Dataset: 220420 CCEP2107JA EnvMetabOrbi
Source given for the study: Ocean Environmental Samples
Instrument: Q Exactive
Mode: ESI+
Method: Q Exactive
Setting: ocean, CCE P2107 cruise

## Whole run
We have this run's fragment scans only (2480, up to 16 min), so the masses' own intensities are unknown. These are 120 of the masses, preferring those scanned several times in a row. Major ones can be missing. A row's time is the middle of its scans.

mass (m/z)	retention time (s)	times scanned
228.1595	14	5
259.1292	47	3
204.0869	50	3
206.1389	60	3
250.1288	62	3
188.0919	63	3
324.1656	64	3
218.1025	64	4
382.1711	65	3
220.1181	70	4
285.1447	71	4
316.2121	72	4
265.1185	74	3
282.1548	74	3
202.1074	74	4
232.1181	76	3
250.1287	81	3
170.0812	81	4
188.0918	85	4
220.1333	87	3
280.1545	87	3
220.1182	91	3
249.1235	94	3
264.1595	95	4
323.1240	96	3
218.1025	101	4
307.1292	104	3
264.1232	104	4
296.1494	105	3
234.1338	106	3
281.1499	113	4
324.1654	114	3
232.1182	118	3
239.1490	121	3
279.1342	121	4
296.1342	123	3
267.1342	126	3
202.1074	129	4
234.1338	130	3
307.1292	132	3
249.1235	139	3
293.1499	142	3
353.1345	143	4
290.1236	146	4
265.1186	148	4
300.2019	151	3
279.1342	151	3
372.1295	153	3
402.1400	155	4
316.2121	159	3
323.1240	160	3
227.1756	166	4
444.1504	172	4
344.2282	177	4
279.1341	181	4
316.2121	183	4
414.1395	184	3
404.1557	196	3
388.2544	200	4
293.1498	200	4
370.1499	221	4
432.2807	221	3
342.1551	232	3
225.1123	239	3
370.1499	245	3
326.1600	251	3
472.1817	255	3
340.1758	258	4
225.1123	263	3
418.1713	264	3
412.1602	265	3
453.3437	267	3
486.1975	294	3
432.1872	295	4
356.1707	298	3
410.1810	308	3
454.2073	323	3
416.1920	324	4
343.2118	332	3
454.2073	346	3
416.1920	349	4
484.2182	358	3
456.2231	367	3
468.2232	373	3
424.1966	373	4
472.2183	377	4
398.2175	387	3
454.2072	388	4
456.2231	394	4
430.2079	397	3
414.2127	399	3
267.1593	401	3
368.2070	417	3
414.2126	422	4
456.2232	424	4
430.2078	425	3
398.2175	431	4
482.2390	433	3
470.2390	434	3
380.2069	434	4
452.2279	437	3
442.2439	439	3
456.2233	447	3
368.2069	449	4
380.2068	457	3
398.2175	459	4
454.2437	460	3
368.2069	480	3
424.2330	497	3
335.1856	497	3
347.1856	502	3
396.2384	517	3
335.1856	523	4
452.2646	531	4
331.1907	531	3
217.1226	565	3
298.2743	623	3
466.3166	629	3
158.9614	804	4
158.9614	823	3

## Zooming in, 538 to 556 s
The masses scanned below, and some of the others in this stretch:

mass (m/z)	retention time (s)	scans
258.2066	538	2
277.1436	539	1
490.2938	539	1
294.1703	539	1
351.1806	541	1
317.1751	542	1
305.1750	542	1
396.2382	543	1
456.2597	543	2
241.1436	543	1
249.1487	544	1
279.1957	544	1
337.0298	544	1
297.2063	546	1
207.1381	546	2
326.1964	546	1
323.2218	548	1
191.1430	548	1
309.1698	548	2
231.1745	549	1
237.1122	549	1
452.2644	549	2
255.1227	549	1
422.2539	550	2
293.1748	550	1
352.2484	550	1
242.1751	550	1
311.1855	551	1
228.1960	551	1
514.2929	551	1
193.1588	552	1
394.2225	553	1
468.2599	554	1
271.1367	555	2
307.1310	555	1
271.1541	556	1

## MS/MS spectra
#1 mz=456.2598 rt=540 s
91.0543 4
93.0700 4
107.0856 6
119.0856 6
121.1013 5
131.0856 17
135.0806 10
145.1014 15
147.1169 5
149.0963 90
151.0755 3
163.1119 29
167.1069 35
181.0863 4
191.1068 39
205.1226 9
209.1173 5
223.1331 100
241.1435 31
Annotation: Ion C23H38NO8+, likely [M+NH4]+ of C23H34O8; structure open.
Peaks:
93.0700: C7H9+
107.0856: C8H11+
119.0856: C9H11+
121.1013: C9H13+
131.0856: C10H11+
135.0806: C9H11O+
147.1169: C11H15+
149.0963: C10H13O+
163.1119: C11H15O+
167.1069: C10H15O2+
181.0863: C10H13O3+
191.1068: C12H15O2+
205.1226: C13H17O2+
209.1173: C12H17O3+
223.1331: C13H19O3+
241.1435: C13H21O4+

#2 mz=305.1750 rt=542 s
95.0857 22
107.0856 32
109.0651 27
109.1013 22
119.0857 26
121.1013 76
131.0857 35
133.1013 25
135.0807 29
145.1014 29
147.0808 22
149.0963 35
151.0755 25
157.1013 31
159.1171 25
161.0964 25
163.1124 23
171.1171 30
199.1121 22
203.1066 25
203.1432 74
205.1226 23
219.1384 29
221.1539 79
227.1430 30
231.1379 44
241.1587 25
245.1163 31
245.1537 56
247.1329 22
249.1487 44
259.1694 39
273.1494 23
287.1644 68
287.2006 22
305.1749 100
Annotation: Ion formula C18H25O4+; adduct and structure open.
Peaks:
95.0857: C7H11+
107.0856: C8H11+
109.0651: C7H9O+
109.1013: C8H13+
119.0857: C9H11+
121.1013: C9H13+
131.0857: C10H11+
135.0807: C9H11O+
147.0808: C10H11O+
149.0963: C10H13O+
151.0755: C9H11O2+
157.1013: C12H13+
159.1171: C12H15+
161.0964: C11H13O+
163.1124: C11H15O+
171.1171: C13H15+
199.1121: C14H15O+
203.1066: C13H15O2+
203.1432: C14H19O+
205.1226: C13H17O2+
219.1384: C14H19O2+ (loss of C4H6O2)
221.1539: C14H21O2+ (loss of C4H4O2)
227.1430: C16H19O+ (loss of C2H6O3)
231.1379: C15H19O2+ (loss of C3H6O2)
241.1587: C17H21O+ (loss of CH2O2 + H2O)
245.1537: C16H21O2+ (loss of C2H4O2)
247.1329: C15H19O3+ (loss of C3H6O)
249.1487: C15H21O3+ (loss of C3H4O)
259.1694: C17H23O2+ (loss of CH2O2)
273.1494: C17H21O3+ (loss of CH4O)
287.1644: C18H23O3+ (loss of H2O)
305.1749: precursor

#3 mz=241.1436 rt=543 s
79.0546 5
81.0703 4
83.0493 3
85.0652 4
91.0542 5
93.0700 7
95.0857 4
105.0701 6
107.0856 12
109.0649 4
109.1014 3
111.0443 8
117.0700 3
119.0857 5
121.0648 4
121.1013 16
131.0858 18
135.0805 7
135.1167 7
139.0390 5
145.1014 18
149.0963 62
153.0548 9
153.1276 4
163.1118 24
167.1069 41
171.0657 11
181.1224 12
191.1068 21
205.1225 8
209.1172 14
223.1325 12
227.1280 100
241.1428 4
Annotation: Ion formula C13H21O4+; adduct and structure open.
Peaks:
79.0546: C6H7+
81.0703: C6H9+
91.0542: C7H7+
93.0700: C7H9+
95.0857: C7H11+
105.0701: C8H9+
107.0856: C8H11+
111.0443: C6H7O2+
119.0857: C9H11+
121.1013: C9H13+
131.0858: C10H11+
135.0805: C9H11O+
135.1167: C10H15+
139.0390: C7H7O3+
149.0963: C10H13O+ (loss of C3H8O3)
153.0548: C8H9O3+ (loss of C5H12O)
163.1118: C11H15O+ (loss of C2H6O3)
167.1069: C10H15O2+ (loss of C3H6O2)
171.0657: C8H11O4+ (loss of C5H10)
181.1224: C11H17O2+ (loss of C2H4O2)
191.1068: C12H15O2+
205.1225: C13H17O2+ (loss of 2 H2O)
209.1172: C12H17O3+ (loss of CH4O)
223.1325: C13H19O3+ (loss of H2O)
227.1280: C12H19O4+ (loss of CH2)
241.1428: precursor

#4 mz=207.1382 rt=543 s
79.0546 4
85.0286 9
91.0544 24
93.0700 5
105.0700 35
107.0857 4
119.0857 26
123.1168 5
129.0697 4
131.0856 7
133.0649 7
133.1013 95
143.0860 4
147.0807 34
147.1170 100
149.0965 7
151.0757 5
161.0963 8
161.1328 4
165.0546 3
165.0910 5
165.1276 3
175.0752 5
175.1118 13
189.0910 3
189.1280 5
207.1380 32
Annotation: Ion formula C13H19O2+; adduct and structure open.
Peaks:
79.0546: C6H7+
85.0286: C4H5O2+
91.0544: C7H7+
93.0700: C7H9+
105.0700: C8H9+
107.0857: C8H11+
119.0857: C9H11+ (loss of C4H8O2)
123.1168: C9H15+ (loss of C4H4O2)
129.0697: C10H9+
131.0856: C10H11+ (loss of C3H8O2)
133.0649: C9H9O+ (loss of C4H10O)
147.0807: C10H11O+ (loss of C3H8O)
147.1170: C11H15+ (loss of C2H4O2)
149.0965: C10H13O+ (loss of C3H6O)
151.0757: C9H11O2+ (loss of C4H8)
161.0963: C11H13O+ (loss of C2H6O)
165.0910: C10H13O2+ (loss of C3H6)
175.1118: C12H15O+ (loss of CH4O)
189.1280: C13H17O+ (loss of H2O)
207.1380: precursor

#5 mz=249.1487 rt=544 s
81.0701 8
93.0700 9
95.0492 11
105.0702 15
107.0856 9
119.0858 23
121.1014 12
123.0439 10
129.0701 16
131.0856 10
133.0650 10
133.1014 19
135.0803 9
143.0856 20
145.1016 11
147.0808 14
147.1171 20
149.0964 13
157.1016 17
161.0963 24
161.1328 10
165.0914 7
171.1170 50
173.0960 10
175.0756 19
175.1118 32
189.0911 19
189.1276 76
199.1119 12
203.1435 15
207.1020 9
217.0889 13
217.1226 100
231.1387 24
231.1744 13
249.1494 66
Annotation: Ion formula C15H21O3+; adduct and structure open.
Peaks:
81.0701: C6H9+
93.0700: C7H9+
95.0492: C6H7O+
105.0702: C8H9+
107.0856: C8H11+
119.0858: C9H11+
121.1014: C9H13+
123.0439: C7H7O2+
129.0701: C10H9+
131.0856: C10H11+
133.0650: C9H9O+
135.0803: C9H11O+
143.0856: C11H11+
147.0808: C10H11O+
147.1171: C11H15+
149.0964: C10H13O+
157.1016: C12H13+ (loss of C3H8O3)
161.0963: C11H13O+ (loss of C4H8O2)
161.1328: C12H17+ (loss of C3H4O3)
165.0914: C10H13O2+ (loss of C5H8O)
171.1170: C13H15+ (loss of C2H6O3)
173.0960: C12H13O+ (loss of C3H8O2)
175.0756: C11H11O2+ (loss of C4H10O)
175.1118: C12H15O+ (loss of C3H6O2)
189.0911: C12H13O2+ (loss of C3H8O)
189.1276: C13H17O+ (loss of C2H4O2)
199.1119: C14H15O+
203.1435: C14H19O+ (loss of CH2O2)
207.1020: C12H15O3+ (loss of C3H6)
217.1226: C14H17O2+ (loss of CH4O)
231.1387: C15H19O2+ (loss of H2O)
249.1494: precursor

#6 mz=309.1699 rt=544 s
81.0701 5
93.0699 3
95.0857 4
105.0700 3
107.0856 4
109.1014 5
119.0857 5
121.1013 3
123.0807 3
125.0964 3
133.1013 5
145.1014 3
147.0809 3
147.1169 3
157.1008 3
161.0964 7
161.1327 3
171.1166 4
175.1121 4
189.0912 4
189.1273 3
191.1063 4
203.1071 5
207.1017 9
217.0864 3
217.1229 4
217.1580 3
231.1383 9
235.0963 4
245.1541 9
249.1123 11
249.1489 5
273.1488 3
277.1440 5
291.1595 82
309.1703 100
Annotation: Ion C17H25O5+, likely [M+H]+ of C17H24O5; structure open.
Peaks:
81.0701: C6H9+
95.0857: C7H11+
107.0856: C8H11+
109.1014: C8H13+
119.0857: C9H11+
121.1013: C9H13+
147.0809: C10H11O+
147.1169: C11H15+
161.0964: C11H13O+
171.1166: C13H15+
175.1121: C12H15O+
189.0912: C12H13O2+
189.1273: C13H17O+
191.1063: C12H15O2+
203.1071: C13H15O2+
207.1017: C12H15O3+
217.1229: C14H17O2+ (loss of C3H8O3)
231.1383: C15H19O2+ (loss of C2H6O3)
235.0963: C13H15O4+ (loss of C4H10O)
245.1541: C16H21O2+ (loss of CH2O2 + H2O)
249.1123: C14H17O4+ (loss of C3H8O)
249.1489: C15H21O3+ (loss of C2H4O2)
273.1488: C17H21O3+ (loss of 2 H2O)
277.1440: C16H21O4+ (loss of CH4O)
291.1595: C17H23O4+ (loss of H2O)
309.1703: precursor

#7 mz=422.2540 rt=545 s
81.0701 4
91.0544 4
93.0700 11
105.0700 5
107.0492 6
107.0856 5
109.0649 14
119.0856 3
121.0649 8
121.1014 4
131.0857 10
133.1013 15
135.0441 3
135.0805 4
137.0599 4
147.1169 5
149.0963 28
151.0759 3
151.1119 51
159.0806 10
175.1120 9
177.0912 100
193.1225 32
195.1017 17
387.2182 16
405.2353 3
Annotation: Ion C23H36NO6+, likely [M+NH4]+ of C23H32O6; structure open.
Peaks:
93.0700: C7H9+
105.0700: C8H9+
107.0492: C7H7O+
107.0856: C8H11+
109.0649: C7H9O+
121.0649: C8H9O+
121.1014: C9H13+
131.0857: C10H11+
135.0805: C9H11O+
137.0599: C8H9O2+
147.1169: C11H15+
149.0963: C10H13O+
151.1119: C10H15O+
159.0806: C11H11O+
175.1120: C12H15O+
177.0912: C11H13O2+
193.1225: C12H17O2+
195.1017: C11H15O3+

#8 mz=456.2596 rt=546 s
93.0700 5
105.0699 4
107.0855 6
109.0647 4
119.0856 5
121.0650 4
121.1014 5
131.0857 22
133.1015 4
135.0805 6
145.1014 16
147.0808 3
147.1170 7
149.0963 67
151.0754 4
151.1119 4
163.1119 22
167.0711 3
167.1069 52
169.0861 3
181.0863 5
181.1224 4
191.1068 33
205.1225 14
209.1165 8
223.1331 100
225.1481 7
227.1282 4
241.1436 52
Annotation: Ion C23H38NO8+, likely [M+NH4]+ of C23H34O8; structure open.
Peaks:
93.0700: C7H9+
107.0855: C8H11+
119.0856: C9H11+
121.0650: C8H9O+
121.1014: C9H13+
131.0857: C10H11+
135.0805: C9H11O+
147.1170: C11H15+
149.0963: C10H13O+
151.1119: C10H15O+
163.1119: C11H15O+
167.1069: C10H15O2+
181.0863: C10H13O3+
191.1068: C12H15O2+
205.1225: C13H17O2+
209.1165: C12H17O3+
223.1331: C13H19O3+
225.1481: C13H21O3+
241.1436: C13H21O4+

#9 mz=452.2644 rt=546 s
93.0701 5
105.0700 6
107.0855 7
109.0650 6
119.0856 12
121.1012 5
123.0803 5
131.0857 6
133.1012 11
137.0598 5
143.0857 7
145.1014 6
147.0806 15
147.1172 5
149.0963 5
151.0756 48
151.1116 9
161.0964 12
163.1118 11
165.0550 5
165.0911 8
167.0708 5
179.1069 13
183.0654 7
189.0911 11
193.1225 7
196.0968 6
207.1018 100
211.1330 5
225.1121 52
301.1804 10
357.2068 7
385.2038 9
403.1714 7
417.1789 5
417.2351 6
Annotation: Ion C24H38NO7+, likely [M+NH4]+ of C24H34O7; structure open.
Peaks:
93.0701: C7H9+
105.0700: C8H9+
107.0855: C8H11+
109.0650: C7H9O+
119.0856: C9H11+
121.1012: C9H13+
123.0803: C8H11O+
131.0857: C10H11+
137.0598: C8H9O2+
143.0857: C11H11+
147.0806: C10H11O+
147.1172: C11H15+
149.0963: C10H13O+
151.0756: C9H11O2+
151.1116: C10H15O+
161.0964: C11H13O+
163.1118: C11H15O+
165.0550: C9H9O3+
165.0911: C10H13O2+
167.0708: C9H11O3+
179.1069: C11H15O2+
183.0654: C9H11O4+
189.0911: C12H13O2+
193.1225: C12H17O2+
196.0968: C10H14NO3+
207.1018: C12H15O3+
211.1330: C12H19O3+
225.1121: C12H17O4+
301.1804: C19H25O3+
357.2068: C22H29O4+

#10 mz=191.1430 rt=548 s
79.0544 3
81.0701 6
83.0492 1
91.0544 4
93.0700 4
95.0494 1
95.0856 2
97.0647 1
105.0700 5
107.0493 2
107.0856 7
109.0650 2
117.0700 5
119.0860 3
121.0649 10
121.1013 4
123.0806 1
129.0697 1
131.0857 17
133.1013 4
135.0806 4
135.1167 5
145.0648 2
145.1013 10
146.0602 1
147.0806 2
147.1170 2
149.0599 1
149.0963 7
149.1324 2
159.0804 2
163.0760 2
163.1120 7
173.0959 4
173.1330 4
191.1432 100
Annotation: Ion formula C13H19O+; adduct and structure open.
Peaks:
79.0544: C6H7+
81.0701: C6H9+
83.0492: C5H7O+
91.0544: C7H7+
93.0700: C7H9+ (loss of C6H10O)
95.0494: C6H7O+ (loss of C7H12)
95.0856: C7H11+ (loss of C6H8O)
97.0647: C6H9O+ (loss of C7H10)
105.0700: C8H9+ (loss of C5H10O)
107.0493: C7H7O+ (loss of C6H12)
107.0856: C8H11+ (loss of C5H8O)
109.0650: C7H9O+ (loss of C6H10)
117.0700: C9H9+ (loss of C4H10O)
119.0860: C9H11+ (loss of C4H8O)
121.0649: C8H9O+ (loss of C5H10)
121.1013: C9H13+ (loss of C4H6O)
123.0806: C8H11O+ (loss of C5H8)
129.0697: C10H9+
131.0857: C10H11+ (loss of C3H8O)
135.0806: C9H11O+ (loss of C4H8)
135.1167: C10H15+ (loss of C3H4O)
147.0806: C10H11O+ (loss of C3H8)
147.1170: C11H15+ (loss of C2H4O)
149.0963: C10H13O+ (loss of C3H6)
149.1324: C11H17+ (loss of C2H2O)
163.1120: C11H15O+ (loss of C2H4)
173.1330: C13H17+ (loss of H2O)
191.1432: precursor

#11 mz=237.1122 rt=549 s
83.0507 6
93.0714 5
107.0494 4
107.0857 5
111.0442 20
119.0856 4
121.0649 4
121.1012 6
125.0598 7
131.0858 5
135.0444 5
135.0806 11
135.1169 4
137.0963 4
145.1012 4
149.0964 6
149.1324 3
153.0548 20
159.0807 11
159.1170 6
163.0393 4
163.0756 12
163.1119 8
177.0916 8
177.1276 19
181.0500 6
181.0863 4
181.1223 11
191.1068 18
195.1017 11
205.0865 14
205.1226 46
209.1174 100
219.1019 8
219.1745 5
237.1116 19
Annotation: Ion formula C13H17O4+; adduct and structure open.
Peaks:
107.0857: C8H11+
111.0442: C6H7O2+
121.0649: C8H9O+
121.1012: C9H13+
125.0598: C7H9O2+
131.0858: C10H11+
135.0444: C8H7O2+
135.0806: C9H11O+
149.0964: C10H13O+ (loss of C3H4O3)
153.0548: C8H9O3+ (loss of C5H8O)
159.0807: C11H11O+ (loss of C2H6O3)
159.1170: C12H15+ (loss of CH2O4)
163.0756: C10H11O2+ (loss of C3H6O2)
163.1119: C11H15O+ (loss of C2H2O3)
177.0916: C11H13O2+ (loss of C2H4O2)
181.0500: C9H9O4+ (loss of C4H8)
181.0863: C10H13O3+ (loss of C3H4O)
181.1223: C11H17O2+ (loss of C2O2)
191.1068: C12H15O2+ (loss of CH2O2)
195.1017: C11H15O3+ (loss of C2H2O)
205.0865: C12H13O3+ (loss of CH4O)
209.1174: C12H17O3+ (loss of CO)
219.1019: C13H15O3+ (loss of H2O)
237.1116: precursor

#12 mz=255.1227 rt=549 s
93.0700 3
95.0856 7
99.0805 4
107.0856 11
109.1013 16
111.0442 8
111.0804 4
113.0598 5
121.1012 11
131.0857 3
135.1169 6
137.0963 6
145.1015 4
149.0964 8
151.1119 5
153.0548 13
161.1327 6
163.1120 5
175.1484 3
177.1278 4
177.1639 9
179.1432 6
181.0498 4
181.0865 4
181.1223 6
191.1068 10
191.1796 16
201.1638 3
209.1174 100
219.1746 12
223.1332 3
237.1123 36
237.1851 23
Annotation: Ion formula C13H19O5+; adduct and structure open.
Peaks:
95.0856: C7H11+
107.0856: C8H11+
109.1013: C8H13+
111.0442: C6H7O2+
113.0598: C6H9O2+
121.1012: C9H13+
135.1169: C10H15+
137.0963: C9H13O+
149.0964: C10H13O+
151.1119: C10H15O+
153.0548: C8H9O3+
163.1120: C11H15O+ (loss of C2H4O4)
181.0865: C10H13O3+ (loss of C3H6O2)
181.1223: C11H17O2+ (loss of C2H2O3)
191.1068: C12H15O2+ (loss of CH2O2 + H2O)
209.1174: C12H17O3+ (loss of CH2O2)
237.1123: C13H17O4+ (loss of H2O)

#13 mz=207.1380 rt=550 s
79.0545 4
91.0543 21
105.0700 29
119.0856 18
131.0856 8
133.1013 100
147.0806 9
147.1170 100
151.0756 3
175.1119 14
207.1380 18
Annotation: Ion formula C13H19O2+; adduct and structure open.
Peaks:
91.0543: C7H7+
105.0700: C8H9+
119.0856: C9H11+ (loss of C4H8O2)
131.0856: C10H11+ (loss of C3H8O2)
147.0806: C10H11O+ (loss of C3H8O)
147.1170: C11H15+ (loss of C2H4O2)
175.1119: C12H15O+ (loss of CH4O)
207.1380: precursor

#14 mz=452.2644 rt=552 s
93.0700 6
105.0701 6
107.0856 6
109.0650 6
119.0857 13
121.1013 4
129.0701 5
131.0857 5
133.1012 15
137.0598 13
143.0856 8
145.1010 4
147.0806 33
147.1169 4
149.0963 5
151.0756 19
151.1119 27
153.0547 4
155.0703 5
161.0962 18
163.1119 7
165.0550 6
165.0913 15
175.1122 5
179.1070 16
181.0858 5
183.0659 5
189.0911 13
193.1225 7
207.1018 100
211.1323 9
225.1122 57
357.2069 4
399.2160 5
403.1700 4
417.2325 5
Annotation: Ion C24H38NO7+, likely [M+NH4]+ of C24H34O7; structure open.
Peaks:
93.0700: C7H9+
105.0701: C8H9+
107.0856: C8H11+
109.0650: C7H9O+
119.0857: C9H11+
121.1013: C9H13+
129.0701: C10H9+
131.0857: C10H11+
137.0598: C8H9O2+
143.0856: C11H11+
147.0806: C10H11O+
147.1169: C11H15+
149.0963: C10H13O+
151.0756: C9H11O2+
151.1119: C10H15O+
155.0703: C8H11O3+
161.0962: C11H13O+
163.1119: C11H15O+
165.0550: C9H9O3+
165.0913: C10H13O2+
175.1122: C12H15O+
179.1070: C11H15O2+
181.0858: C10H13O3+
183.0659: C9H11O4+
189.0911: C12H13O2+
193.1225: C12H17O2+
207.1018: C12H15O3+
211.1323: C12H19O3+
225.1122: C12H17O4+
399.2160: C24H31O5+ (loss of 2 H2O + NH3)

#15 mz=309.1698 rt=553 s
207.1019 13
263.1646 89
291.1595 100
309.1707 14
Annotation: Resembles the [M+H]+ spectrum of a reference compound (CC(C(=O)O)=C1CCC2(C)CCC(O)C(C)C2C1=O, m/z 267.1591); the precursor differs by +C2H2O. 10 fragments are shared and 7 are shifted. That gives C17H24O5 ([M+H]+). Treat the relationship as a lead only.
Peaks:
263.1646: C16H23O3+ (loss of CH2O2)
291.1595: C17H23O4+ (loss of H2O)
309.1707: precursor

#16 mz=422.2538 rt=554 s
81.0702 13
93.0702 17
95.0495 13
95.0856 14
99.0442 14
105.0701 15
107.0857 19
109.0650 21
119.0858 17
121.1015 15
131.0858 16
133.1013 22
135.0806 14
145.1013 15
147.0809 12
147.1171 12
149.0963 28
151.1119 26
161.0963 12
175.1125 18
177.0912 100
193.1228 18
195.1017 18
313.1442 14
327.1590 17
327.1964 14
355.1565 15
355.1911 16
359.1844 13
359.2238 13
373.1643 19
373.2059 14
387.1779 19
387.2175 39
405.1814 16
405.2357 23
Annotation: Ion C23H36NO6+, likely [M+NH4]+ of C23H32O6; structure open.
Peaks:
81.0702: C6H9+
93.0702: C7H9+
95.0495: C6H7O+
95.0856: C7H11+
99.0442: C5H7O2+
105.0701: C8H9+
107.0857: C8H11+
109.0650: C7H9O+
119.0858: C9H11+
121.1015: C9H13+
131.0858: C10H11+
135.0806: C9H11O+
147.0809: C10H11O+
147.1171: C11H15+
149.0963: C10H13O+
151.1119: C10H15O+
161.0963: C11H13O+
175.1125: C12H15O+
177.0912: C11H13O2+
193.1228: C12H17O2+
195.1017: C11H15O3+
327.1590: C20H23O4+
327.1964: C21H27O3+
355.1911: C22H27O4+
387.2175: C23H31O5+ (loss of H2O + NH3)

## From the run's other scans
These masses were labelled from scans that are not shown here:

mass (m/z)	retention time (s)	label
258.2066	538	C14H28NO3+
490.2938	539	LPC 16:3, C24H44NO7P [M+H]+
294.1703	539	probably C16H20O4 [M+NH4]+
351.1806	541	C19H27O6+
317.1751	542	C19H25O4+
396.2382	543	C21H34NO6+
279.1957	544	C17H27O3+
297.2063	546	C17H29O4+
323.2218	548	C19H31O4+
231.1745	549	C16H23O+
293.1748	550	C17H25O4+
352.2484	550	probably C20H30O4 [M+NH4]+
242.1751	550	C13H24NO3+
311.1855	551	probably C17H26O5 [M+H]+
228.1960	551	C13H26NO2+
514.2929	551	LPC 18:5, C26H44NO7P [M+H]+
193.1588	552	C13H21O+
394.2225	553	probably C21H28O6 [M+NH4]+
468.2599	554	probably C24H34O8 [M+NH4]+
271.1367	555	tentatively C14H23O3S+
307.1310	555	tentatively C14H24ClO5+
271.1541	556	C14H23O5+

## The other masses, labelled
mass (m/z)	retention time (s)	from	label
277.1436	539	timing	probably [M+H]+ of the molecule that gives 294.1703 (C16H20O4)
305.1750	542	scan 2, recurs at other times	C18H25O4+ (perhaps background, or a peak's tail)
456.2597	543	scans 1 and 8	probably C23H34O8 [M+NH4]+
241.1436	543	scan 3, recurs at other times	C13H21O4+ (perhaps background, or a peak's tail)
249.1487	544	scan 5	C15H21O3+
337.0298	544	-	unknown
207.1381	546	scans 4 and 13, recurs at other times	C13H19O2+ (perhaps background, or a peak's tail)
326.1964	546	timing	probably [M+NH4]+ of the molecule that gives 309.1698 (C17H24O5)
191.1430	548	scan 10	C13H19O+
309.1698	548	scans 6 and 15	probably C17H24O5 [M+H]+
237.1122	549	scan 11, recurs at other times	C13H17O4+ (perhaps background, or a peak's tail)
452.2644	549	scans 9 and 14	probably C24H34O7 [M+NH4]+
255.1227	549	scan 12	C13H19O5+
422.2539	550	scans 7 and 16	probably C23H32O6 [M+NH4]+

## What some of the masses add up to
- At 539 s, 2 masses probably come from one molecule, C16H20O4: 294.1703 [M+NH4]+ and 277.1436 [M+H]+.
- At 548 s, 2 masses probably come from one molecule, C17H24O5: 309.1698 [M+H]+ and 326.1964 [M+NH4]+.